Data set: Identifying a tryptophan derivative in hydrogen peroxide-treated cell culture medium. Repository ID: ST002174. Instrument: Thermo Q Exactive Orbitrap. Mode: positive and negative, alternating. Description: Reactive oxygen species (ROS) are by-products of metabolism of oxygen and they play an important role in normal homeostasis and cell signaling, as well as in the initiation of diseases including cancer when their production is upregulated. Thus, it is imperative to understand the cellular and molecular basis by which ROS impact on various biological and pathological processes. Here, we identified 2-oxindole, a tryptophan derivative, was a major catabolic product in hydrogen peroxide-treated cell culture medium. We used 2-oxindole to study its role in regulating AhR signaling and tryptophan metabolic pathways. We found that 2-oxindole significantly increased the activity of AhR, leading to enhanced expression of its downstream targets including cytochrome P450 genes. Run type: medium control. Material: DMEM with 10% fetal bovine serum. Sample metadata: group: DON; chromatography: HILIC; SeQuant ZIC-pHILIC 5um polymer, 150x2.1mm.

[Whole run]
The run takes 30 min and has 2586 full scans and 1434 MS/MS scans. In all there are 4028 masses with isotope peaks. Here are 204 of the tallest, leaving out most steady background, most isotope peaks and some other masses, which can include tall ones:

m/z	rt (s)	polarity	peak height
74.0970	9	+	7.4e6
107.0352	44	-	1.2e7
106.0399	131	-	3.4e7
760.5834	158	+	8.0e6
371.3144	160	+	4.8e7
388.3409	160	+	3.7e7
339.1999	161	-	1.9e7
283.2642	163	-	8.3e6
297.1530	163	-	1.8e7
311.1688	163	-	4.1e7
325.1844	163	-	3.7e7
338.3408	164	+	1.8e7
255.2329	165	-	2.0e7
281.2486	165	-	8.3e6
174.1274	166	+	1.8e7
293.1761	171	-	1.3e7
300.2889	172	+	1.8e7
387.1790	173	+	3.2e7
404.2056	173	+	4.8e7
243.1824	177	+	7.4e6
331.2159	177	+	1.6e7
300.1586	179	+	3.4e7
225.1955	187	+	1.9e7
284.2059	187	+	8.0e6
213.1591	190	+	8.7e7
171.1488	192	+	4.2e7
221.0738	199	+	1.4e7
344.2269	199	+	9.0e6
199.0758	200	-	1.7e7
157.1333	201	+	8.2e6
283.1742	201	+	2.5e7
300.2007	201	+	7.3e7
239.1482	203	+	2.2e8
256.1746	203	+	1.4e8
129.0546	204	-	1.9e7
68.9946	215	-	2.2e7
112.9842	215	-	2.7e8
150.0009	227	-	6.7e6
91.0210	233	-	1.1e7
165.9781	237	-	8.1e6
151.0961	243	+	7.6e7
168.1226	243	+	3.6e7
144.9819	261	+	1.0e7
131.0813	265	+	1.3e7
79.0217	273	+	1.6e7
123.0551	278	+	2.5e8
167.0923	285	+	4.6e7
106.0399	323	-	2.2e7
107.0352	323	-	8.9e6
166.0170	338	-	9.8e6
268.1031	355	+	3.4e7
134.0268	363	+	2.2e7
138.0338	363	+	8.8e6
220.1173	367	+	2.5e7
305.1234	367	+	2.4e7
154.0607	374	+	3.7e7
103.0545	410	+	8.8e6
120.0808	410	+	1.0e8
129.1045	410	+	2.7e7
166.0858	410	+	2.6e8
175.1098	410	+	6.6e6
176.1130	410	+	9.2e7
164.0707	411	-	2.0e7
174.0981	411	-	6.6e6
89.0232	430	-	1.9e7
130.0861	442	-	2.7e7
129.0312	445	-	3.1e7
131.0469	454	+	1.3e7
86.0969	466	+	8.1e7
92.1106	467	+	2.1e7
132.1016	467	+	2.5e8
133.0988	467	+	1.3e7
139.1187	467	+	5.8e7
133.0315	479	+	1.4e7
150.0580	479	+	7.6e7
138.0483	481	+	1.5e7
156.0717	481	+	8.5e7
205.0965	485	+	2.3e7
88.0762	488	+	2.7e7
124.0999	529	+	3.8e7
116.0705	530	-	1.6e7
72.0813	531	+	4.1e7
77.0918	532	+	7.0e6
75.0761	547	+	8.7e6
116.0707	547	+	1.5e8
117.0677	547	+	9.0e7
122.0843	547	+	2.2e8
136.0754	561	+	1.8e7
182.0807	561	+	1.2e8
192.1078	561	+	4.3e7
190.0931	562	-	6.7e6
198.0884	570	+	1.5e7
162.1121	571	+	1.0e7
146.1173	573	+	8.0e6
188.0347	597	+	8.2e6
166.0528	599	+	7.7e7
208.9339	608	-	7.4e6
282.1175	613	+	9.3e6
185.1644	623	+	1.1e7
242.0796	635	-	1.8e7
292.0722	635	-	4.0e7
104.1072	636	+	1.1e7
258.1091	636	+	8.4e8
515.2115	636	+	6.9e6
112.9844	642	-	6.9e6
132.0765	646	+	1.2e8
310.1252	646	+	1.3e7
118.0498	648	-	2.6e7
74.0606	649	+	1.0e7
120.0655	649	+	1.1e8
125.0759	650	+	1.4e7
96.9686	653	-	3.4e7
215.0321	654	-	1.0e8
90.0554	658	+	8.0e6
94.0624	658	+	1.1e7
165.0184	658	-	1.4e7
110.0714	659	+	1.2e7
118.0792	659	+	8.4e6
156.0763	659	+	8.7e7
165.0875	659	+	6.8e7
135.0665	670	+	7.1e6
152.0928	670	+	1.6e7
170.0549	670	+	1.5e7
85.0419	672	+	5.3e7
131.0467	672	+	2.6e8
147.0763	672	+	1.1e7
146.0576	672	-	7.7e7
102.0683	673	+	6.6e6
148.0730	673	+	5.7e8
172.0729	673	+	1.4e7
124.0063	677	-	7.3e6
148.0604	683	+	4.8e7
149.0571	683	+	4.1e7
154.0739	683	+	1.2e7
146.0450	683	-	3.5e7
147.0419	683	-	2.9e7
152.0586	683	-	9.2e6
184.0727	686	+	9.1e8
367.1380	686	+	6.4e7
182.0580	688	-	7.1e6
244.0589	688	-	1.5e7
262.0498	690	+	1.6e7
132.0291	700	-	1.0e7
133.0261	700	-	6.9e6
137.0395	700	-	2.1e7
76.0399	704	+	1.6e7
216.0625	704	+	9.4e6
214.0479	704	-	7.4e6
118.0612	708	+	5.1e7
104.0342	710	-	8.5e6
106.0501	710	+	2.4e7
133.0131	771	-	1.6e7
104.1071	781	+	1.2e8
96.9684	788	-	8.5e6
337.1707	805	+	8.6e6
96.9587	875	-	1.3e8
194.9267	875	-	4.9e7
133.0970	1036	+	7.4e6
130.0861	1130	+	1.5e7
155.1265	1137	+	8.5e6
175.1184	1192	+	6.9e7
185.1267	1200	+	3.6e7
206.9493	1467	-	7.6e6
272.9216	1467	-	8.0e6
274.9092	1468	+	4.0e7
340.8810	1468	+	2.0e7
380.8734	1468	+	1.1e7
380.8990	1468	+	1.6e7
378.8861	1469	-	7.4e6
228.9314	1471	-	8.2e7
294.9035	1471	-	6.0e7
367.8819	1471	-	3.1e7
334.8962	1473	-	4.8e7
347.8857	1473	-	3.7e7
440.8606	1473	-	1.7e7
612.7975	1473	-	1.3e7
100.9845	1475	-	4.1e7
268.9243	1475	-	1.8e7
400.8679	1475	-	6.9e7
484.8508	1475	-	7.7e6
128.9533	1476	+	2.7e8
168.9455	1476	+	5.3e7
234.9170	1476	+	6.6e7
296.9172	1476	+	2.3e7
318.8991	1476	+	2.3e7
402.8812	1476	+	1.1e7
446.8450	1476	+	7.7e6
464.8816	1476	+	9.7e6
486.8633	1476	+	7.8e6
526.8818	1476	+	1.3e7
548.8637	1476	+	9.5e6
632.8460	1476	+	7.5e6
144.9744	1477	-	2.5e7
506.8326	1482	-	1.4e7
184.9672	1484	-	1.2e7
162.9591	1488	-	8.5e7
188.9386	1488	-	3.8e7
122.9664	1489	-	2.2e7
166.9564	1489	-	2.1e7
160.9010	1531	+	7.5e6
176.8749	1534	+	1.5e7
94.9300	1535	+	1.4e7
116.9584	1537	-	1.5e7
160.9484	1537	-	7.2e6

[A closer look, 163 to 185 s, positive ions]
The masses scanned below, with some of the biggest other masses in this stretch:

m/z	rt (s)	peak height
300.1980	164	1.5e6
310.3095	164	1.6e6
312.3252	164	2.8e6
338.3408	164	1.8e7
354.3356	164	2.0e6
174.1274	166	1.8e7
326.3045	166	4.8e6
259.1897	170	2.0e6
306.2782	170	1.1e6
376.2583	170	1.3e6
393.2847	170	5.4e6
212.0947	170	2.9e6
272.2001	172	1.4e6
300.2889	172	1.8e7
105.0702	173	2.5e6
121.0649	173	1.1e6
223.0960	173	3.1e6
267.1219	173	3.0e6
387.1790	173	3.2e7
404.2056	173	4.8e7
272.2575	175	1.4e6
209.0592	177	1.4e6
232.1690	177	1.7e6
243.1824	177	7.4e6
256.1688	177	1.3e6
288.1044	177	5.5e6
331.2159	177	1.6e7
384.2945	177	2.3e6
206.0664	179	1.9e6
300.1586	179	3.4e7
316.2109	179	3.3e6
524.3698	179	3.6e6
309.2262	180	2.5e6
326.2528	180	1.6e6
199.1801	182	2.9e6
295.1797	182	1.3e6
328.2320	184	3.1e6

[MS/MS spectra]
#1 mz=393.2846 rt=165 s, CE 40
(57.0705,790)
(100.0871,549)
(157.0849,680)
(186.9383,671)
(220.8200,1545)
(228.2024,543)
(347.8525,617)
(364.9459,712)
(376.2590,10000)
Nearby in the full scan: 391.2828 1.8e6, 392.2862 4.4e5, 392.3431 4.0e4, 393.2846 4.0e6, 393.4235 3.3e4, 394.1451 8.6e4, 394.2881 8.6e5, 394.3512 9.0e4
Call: Losses from the precursor: NH3 to 376.2590. Formula: undetermined. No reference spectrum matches.

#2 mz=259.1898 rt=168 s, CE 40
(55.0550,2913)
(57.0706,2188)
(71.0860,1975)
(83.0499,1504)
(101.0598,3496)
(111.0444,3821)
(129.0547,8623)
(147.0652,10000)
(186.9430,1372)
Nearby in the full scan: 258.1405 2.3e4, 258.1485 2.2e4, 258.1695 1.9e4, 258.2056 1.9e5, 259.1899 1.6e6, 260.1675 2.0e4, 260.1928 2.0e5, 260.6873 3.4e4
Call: Likely Mono(2-ethylhexyl) adipate, CCCCC(CC)COC(=O)CCCCC(=O)O or a close isomer (C14H26O4, [M+H]+). (p = 0.83). Likely class: Fatty Acyls.
Ranked candidates for C14H26O4 [M+H]+:
- Mono(2-ethylhexyl) adipate, CCCCC(CC)COC(=O)CCCCC(=O)O, p=40%
- Diisobutyl adipate, CC(C)COC(=O)CCCCC(=O)OCC(C)C, p=4%
- other, p=56%
Peak assignments:
- 147.0652 = C6H11O4+
- 129.0547 = C6H9O3+
- 111.0444 = C6H7O2+
- 101.0598 = C5H9O2+
- 83.0499 = C5H7O+
- 71.0860 = C5H11+
- 57.0706 = C4H9+
- 55.0550 = C4H7+

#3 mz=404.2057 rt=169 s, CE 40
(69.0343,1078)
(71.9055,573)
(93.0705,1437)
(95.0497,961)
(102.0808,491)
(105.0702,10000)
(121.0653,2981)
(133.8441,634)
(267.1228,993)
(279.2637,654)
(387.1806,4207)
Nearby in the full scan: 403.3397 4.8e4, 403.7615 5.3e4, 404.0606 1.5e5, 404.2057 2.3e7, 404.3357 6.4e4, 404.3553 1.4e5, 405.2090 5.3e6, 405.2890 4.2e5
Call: Ion C22H30NO6+, likely [M+NH4]+ of C22H26O6; structure open. (p = 0.95).
Ranked candidates for C22H26O6 [M+NH4]+:
- Cc1ccc(C2OC3COC(c4ccc(C)cc4)OC3C(C(O)CO)O2)cc1, p=47%
- Cc1cccc(C2OC3COC(c4cccc(C)c4)OC3C(C(O)CO)O2)c1, p=6%
- Cc1ccccc1C1OC2COC(c3ccccc3C)OC2C(C(O)CO)O1, p=5%
- Cc1ccc(C2OCC(C3OC(c4ccc(C)cc4)OC3C(O)CO)O2)cc1, p=4%
- other, p=38%
Peak assignments:
- 387.1806 = C22H27O6+ loss of NH3
- 267.1228 = C14H19O5+
- 121.0653 = C8H9O+
- 105.0702 = C8H9+
- 95.0497 = C6H7O+
- 93.0705 = C7H9+
- 69.0343 = C4H5O+

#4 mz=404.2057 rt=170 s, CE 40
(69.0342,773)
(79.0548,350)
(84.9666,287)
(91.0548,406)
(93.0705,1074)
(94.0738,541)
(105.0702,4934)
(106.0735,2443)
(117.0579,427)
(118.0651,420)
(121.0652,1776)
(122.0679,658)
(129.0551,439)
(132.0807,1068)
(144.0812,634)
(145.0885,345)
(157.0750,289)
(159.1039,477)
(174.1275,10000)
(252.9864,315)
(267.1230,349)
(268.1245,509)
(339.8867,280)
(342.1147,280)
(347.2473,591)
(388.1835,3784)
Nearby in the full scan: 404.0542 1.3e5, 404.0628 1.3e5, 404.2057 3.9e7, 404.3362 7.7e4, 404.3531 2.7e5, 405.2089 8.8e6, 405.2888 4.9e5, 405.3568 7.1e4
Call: Composition C22H30NO6+; not identified further. This ion alone may not settle the call. (p = 0.97).
Peak assignments:
- 174.1275 = C12H16N+
- 129.0551 = C6H9O3+
- 121.0652 = C8H9O+
- 105.0702 = C8H9+
- 93.0705 = C7H9+
- 91.0548 = C7H7+
- 69.0342 = C4H5O+

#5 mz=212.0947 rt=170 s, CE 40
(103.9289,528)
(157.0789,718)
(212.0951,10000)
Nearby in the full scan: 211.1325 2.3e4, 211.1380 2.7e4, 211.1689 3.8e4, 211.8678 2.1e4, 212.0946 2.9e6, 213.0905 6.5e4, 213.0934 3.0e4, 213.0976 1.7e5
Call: Tentative composition C7H18NO4S+. This scan alone may not settle the call.

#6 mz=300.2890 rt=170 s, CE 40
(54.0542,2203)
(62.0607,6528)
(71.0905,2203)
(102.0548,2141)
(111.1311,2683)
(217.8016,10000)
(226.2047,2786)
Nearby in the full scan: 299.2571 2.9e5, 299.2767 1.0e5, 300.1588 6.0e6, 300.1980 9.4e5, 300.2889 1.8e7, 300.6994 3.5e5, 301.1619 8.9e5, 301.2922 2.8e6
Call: Lipid: NAE 16:0 (C18H37NO2, [M+H]+). The spectrum gives chain length, not branching or attachment site.
Peak assignments:
- 102.0548 = C4H8NO2+
- 62.0607 = C2H8NO+

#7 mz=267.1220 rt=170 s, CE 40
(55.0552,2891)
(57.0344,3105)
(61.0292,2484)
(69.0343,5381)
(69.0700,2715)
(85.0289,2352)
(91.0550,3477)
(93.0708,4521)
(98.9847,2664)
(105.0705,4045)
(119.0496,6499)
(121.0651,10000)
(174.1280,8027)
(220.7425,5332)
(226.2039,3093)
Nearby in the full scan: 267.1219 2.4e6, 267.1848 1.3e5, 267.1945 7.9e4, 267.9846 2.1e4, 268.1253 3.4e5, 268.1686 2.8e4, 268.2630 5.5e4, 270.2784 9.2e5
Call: Composition C14H19O5+; not identified further. (p = 1.00).
Peak assignments:
- 121.0651 = C8H9O+
- 119.0496 = C8H7O+
- 105.0705 = C8H9+
- 93.0708 = C7H9+
- 91.0550 = C7H7+
- 85.0289 = C4H5O2+
- 69.0700 = C5H9+
- 69.0343 = C4H5O+
- 61.0292 = C2H5O2+
- 57.0344 = C3H5O+
- 55.0552 = C4H7+

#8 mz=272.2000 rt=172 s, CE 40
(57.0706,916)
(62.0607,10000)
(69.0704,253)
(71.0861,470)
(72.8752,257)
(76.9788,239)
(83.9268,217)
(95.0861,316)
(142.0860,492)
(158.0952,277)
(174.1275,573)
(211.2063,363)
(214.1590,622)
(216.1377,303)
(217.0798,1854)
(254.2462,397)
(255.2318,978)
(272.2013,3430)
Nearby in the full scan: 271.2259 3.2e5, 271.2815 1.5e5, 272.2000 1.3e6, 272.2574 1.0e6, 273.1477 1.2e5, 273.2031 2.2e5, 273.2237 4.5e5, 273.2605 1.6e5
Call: Tentative composition C18H26NO+. This spectrum alone may not be enough to confirm it. (p = 0.59) The spectrum may be mixed.
Peak assignments:
- 272.2013 = C18H26NO+ precursor
- 214.1590 = C15H20N+ loss of C3H6O
- 174.1275 = C12H16N+ loss of C6H10O
- 71.0861 = C5H11+
- 62.0607 = C2H8NO+
- 57.0706 = C4H9+

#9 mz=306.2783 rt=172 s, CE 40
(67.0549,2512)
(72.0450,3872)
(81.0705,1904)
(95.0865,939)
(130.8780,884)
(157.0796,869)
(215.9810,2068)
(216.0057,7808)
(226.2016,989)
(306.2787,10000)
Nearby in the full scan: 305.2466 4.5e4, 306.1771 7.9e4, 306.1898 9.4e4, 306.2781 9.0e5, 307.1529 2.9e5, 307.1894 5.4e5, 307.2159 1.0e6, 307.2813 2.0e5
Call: Tentative composition C20H36NO+.

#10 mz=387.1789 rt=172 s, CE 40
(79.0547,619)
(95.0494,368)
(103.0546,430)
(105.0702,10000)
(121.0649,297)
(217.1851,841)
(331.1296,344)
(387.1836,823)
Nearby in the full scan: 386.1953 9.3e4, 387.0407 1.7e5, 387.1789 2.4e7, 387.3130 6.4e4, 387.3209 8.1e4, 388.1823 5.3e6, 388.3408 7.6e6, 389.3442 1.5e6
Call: Appears at about the same time as scan 3, and the two masses fit one molecule, C22H26O6, as [M+NH4]+ there and [M+H]+ here. That would make the ion C22H27O6+.
Ranked candidates for C22H26O6 [M+H]+:
- Cc1ccc(C2OC3COC(c4ccc(C)cc4)OC3C(C(O)CO)O2)cc1, p=51%
- Cc1ccc(C2OCC(C3OC(c4ccc(C)cc4)OC3C(O)CO)O2)cc1, p=5%
- Cc1ccc(C2OCC(C(O)C(O)C3COC(c4ccc(C)cc4)O3)O2)cc1, p=4%
- other, p=40%
Peak assignments:
- 387.1836 = C22H27O6+ precursor
- 105.0702 = C8H9+
- 103.0546 = C8H7+
- 79.0547 = C6H7+

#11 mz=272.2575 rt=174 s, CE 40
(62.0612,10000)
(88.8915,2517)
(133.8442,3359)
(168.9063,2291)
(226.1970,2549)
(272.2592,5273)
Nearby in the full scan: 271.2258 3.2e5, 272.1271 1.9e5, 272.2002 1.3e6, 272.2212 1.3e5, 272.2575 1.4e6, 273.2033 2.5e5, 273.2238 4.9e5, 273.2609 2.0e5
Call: Tentative composition C16H34NO2+. The spectrum may be mixed.

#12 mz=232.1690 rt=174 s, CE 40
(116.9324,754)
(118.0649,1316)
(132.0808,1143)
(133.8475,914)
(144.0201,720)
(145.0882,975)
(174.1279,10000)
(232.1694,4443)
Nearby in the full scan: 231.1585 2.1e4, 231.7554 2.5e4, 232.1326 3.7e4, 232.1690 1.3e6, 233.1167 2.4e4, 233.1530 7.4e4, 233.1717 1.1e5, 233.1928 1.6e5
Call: Ion C15H22NO+, likely [M+H]+ of C15H21NO; structure open. (p = 0.87).
Peak assignments:
- 232.1694 = C15H22NO+ precursor
- 174.1279 = C12H16N+ loss of C3H6O
- 132.0808 = C9H10N+
- 118.0649 = C8H8N+

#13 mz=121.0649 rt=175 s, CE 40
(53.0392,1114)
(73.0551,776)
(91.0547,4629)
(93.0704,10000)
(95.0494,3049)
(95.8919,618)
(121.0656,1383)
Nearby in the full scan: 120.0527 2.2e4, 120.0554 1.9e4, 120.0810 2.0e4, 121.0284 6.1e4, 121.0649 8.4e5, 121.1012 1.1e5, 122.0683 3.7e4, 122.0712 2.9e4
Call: Elutes with scan 3, whose fragments include this mass, so it may be a piece broken off in the ion source. Without that clue: Composition C8H9O+; not identified further. (p = 1.00). Likely class: Benzene and substituted derivatives.
Peak assignments:
- 121.0656 = C8H9O+ precursor
- 95.0494 = C6H7O+ loss of C2H2
- 93.0704 = C7H9+ loss of CO
- 91.0547 = C7H7+ loss of CH2O
- 53.0392 = C4H5+ loss of C4H4O

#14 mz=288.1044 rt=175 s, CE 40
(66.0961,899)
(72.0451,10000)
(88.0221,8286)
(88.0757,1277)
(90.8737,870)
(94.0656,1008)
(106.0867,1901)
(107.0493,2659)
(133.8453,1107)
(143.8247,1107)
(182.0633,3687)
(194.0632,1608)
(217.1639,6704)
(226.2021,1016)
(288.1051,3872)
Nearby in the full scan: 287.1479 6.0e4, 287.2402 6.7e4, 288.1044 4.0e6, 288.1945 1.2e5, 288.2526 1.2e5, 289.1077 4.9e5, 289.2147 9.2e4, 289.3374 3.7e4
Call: Ion C16H18NO2S+, likely [M+H]+ of C16H17NO2S; structure open. (p = 0.75).
Ranked candidates for C16H17NO2S [M+H]+:
- CN(C)C(=S)Oc1ccc(Cc2ccccc2O)cc1 (in silico), p=20%
- other, p=80%
Peak assignments:
- 288.1051 = C16H18NO2S+ precursor
- 194.0632 = C10H12NOS+ loss of C6H6O
- 182.0633 = C9H12NOS+
- 107.0493 = C7H7O+
- 106.0867 = C4H12NO2+
- 94.0656 = C6H8N+
- 88.0757 = C4H10NO+
- 88.0221 = C3H6NS+
- 72.0451 = C3H6NO+

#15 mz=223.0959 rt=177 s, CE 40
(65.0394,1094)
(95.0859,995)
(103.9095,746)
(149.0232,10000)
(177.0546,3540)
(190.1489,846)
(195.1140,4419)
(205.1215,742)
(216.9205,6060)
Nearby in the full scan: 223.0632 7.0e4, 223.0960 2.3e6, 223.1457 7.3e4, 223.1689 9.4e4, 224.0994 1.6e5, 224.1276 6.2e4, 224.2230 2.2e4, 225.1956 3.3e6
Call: [M+H]+ of C12H14O4; best candidate, uncertain: Diethyl phthalate, CCOC(=O)c1ccccc1C(=O)OCC. (p = 0.55). Likely class: Benzene and substituted derivatives.
Ranked candidates for C12H14O4 [M+H]+:
- Diethyl phthalate, CCOC(=O)c1ccccc1C(=O)OCC, p=55%
- Monobutyl phthalate, CCCCOC(=O)c1ccccc1C(=O)O, p=4%
- other, p=41%
Peak assignments:
- 177.0546 = C10H9O3+ loss of C2H6O
- 149.0232 = C8H5O3+ loss of C4H10O
- 95.0859 = C7H11+
- 65.0394 = C5H5+

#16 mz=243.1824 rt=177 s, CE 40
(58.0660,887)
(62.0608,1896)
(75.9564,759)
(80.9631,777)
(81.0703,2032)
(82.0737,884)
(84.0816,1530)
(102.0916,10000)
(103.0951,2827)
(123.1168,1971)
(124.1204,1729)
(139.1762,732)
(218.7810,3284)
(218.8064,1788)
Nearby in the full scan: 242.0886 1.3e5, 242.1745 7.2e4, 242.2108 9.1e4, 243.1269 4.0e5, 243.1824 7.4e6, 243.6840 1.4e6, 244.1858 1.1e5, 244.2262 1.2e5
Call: Reads as multiply charged ion. This ion alone may not settle the call. (p = 0.90)

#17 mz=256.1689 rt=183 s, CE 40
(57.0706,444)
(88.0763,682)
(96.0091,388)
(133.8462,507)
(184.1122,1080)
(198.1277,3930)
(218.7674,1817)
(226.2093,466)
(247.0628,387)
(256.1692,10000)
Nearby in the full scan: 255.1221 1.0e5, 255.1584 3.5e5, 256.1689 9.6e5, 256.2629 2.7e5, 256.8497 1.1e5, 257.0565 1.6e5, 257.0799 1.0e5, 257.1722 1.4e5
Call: Tentative composition C17H22NO+. (p = 0.89).
Peak assignments:
- 256.1692 = C17H22NO+ precursor
- 198.1277 = C14H16N+ loss of C3H6O
- 184.1122 = C13H14N+ loss of C4H8O
- 88.0763 = C4H10NO+
- 57.0706 = C4H9+

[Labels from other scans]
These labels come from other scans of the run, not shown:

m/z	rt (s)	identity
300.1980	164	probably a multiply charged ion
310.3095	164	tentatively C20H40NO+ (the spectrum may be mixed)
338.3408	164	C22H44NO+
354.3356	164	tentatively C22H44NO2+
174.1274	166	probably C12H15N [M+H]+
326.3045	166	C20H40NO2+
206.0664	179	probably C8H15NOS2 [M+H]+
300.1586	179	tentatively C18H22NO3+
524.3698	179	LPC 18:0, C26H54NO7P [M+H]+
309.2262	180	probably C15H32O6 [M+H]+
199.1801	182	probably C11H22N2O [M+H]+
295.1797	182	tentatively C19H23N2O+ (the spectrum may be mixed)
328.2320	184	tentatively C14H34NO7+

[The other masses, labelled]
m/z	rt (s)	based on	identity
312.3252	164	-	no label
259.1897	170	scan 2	likely Mono(2-ethylhexyl) adipate or an isomer, C14H26O4 [M+H]+, usually a lab contaminant
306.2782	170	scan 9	tentatively C20H36NO+
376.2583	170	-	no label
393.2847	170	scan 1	no label
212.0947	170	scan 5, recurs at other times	tentatively C7H18NO4S+ (perhaps background, or a peak's tail)
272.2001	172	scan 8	tentatively C18H26NO+ (the spectrum may be mixed)
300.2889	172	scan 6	NAE 16:0, C18H37NO2 [M+H]+
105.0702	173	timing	probably an in-source fragment of the molecule that gives 404.2056 (C22H26O6)
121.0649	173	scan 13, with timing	C8H9O+, probably an in-source fragment of the molecule that gives 404.2056 (C22H26O6)
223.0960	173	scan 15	tentatively Diethyl phthalate, C12H14O4 [M+H]+, usually a lab contaminant
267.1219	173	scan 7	C14H19O5+
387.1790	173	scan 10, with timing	probably [M+H]+ of the molecule that gives 404.2056 (C22H26O6)
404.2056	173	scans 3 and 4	probably C22H26O6 [M+NH4]+
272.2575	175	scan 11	tentatively C16H34NO2+ (the spectrum may be mixed)
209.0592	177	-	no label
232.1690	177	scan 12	probably C15H21NO [M+H]+
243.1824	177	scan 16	probably a multiply charged ion
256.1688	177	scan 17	tentatively C17H22NO+
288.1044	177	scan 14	probably C16H17NO2S [M+H]+
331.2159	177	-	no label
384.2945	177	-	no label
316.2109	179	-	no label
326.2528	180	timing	probably [M+NH4]+ of the molecule that gives 309.2262 (C15H32O6)

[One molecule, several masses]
- At 173 s, 4 masses probably come from one molecule, C22H26O6: 404.2056 [M+NH4]+, 387.1790 [M+H]+, 105.0702 fragment and 121.0649 fragment.
- At 180 s, 2 masses probably come from one molecule, C15H32O6: 309.2262 [M+H]+ and 326.2528 [M+NH4]+.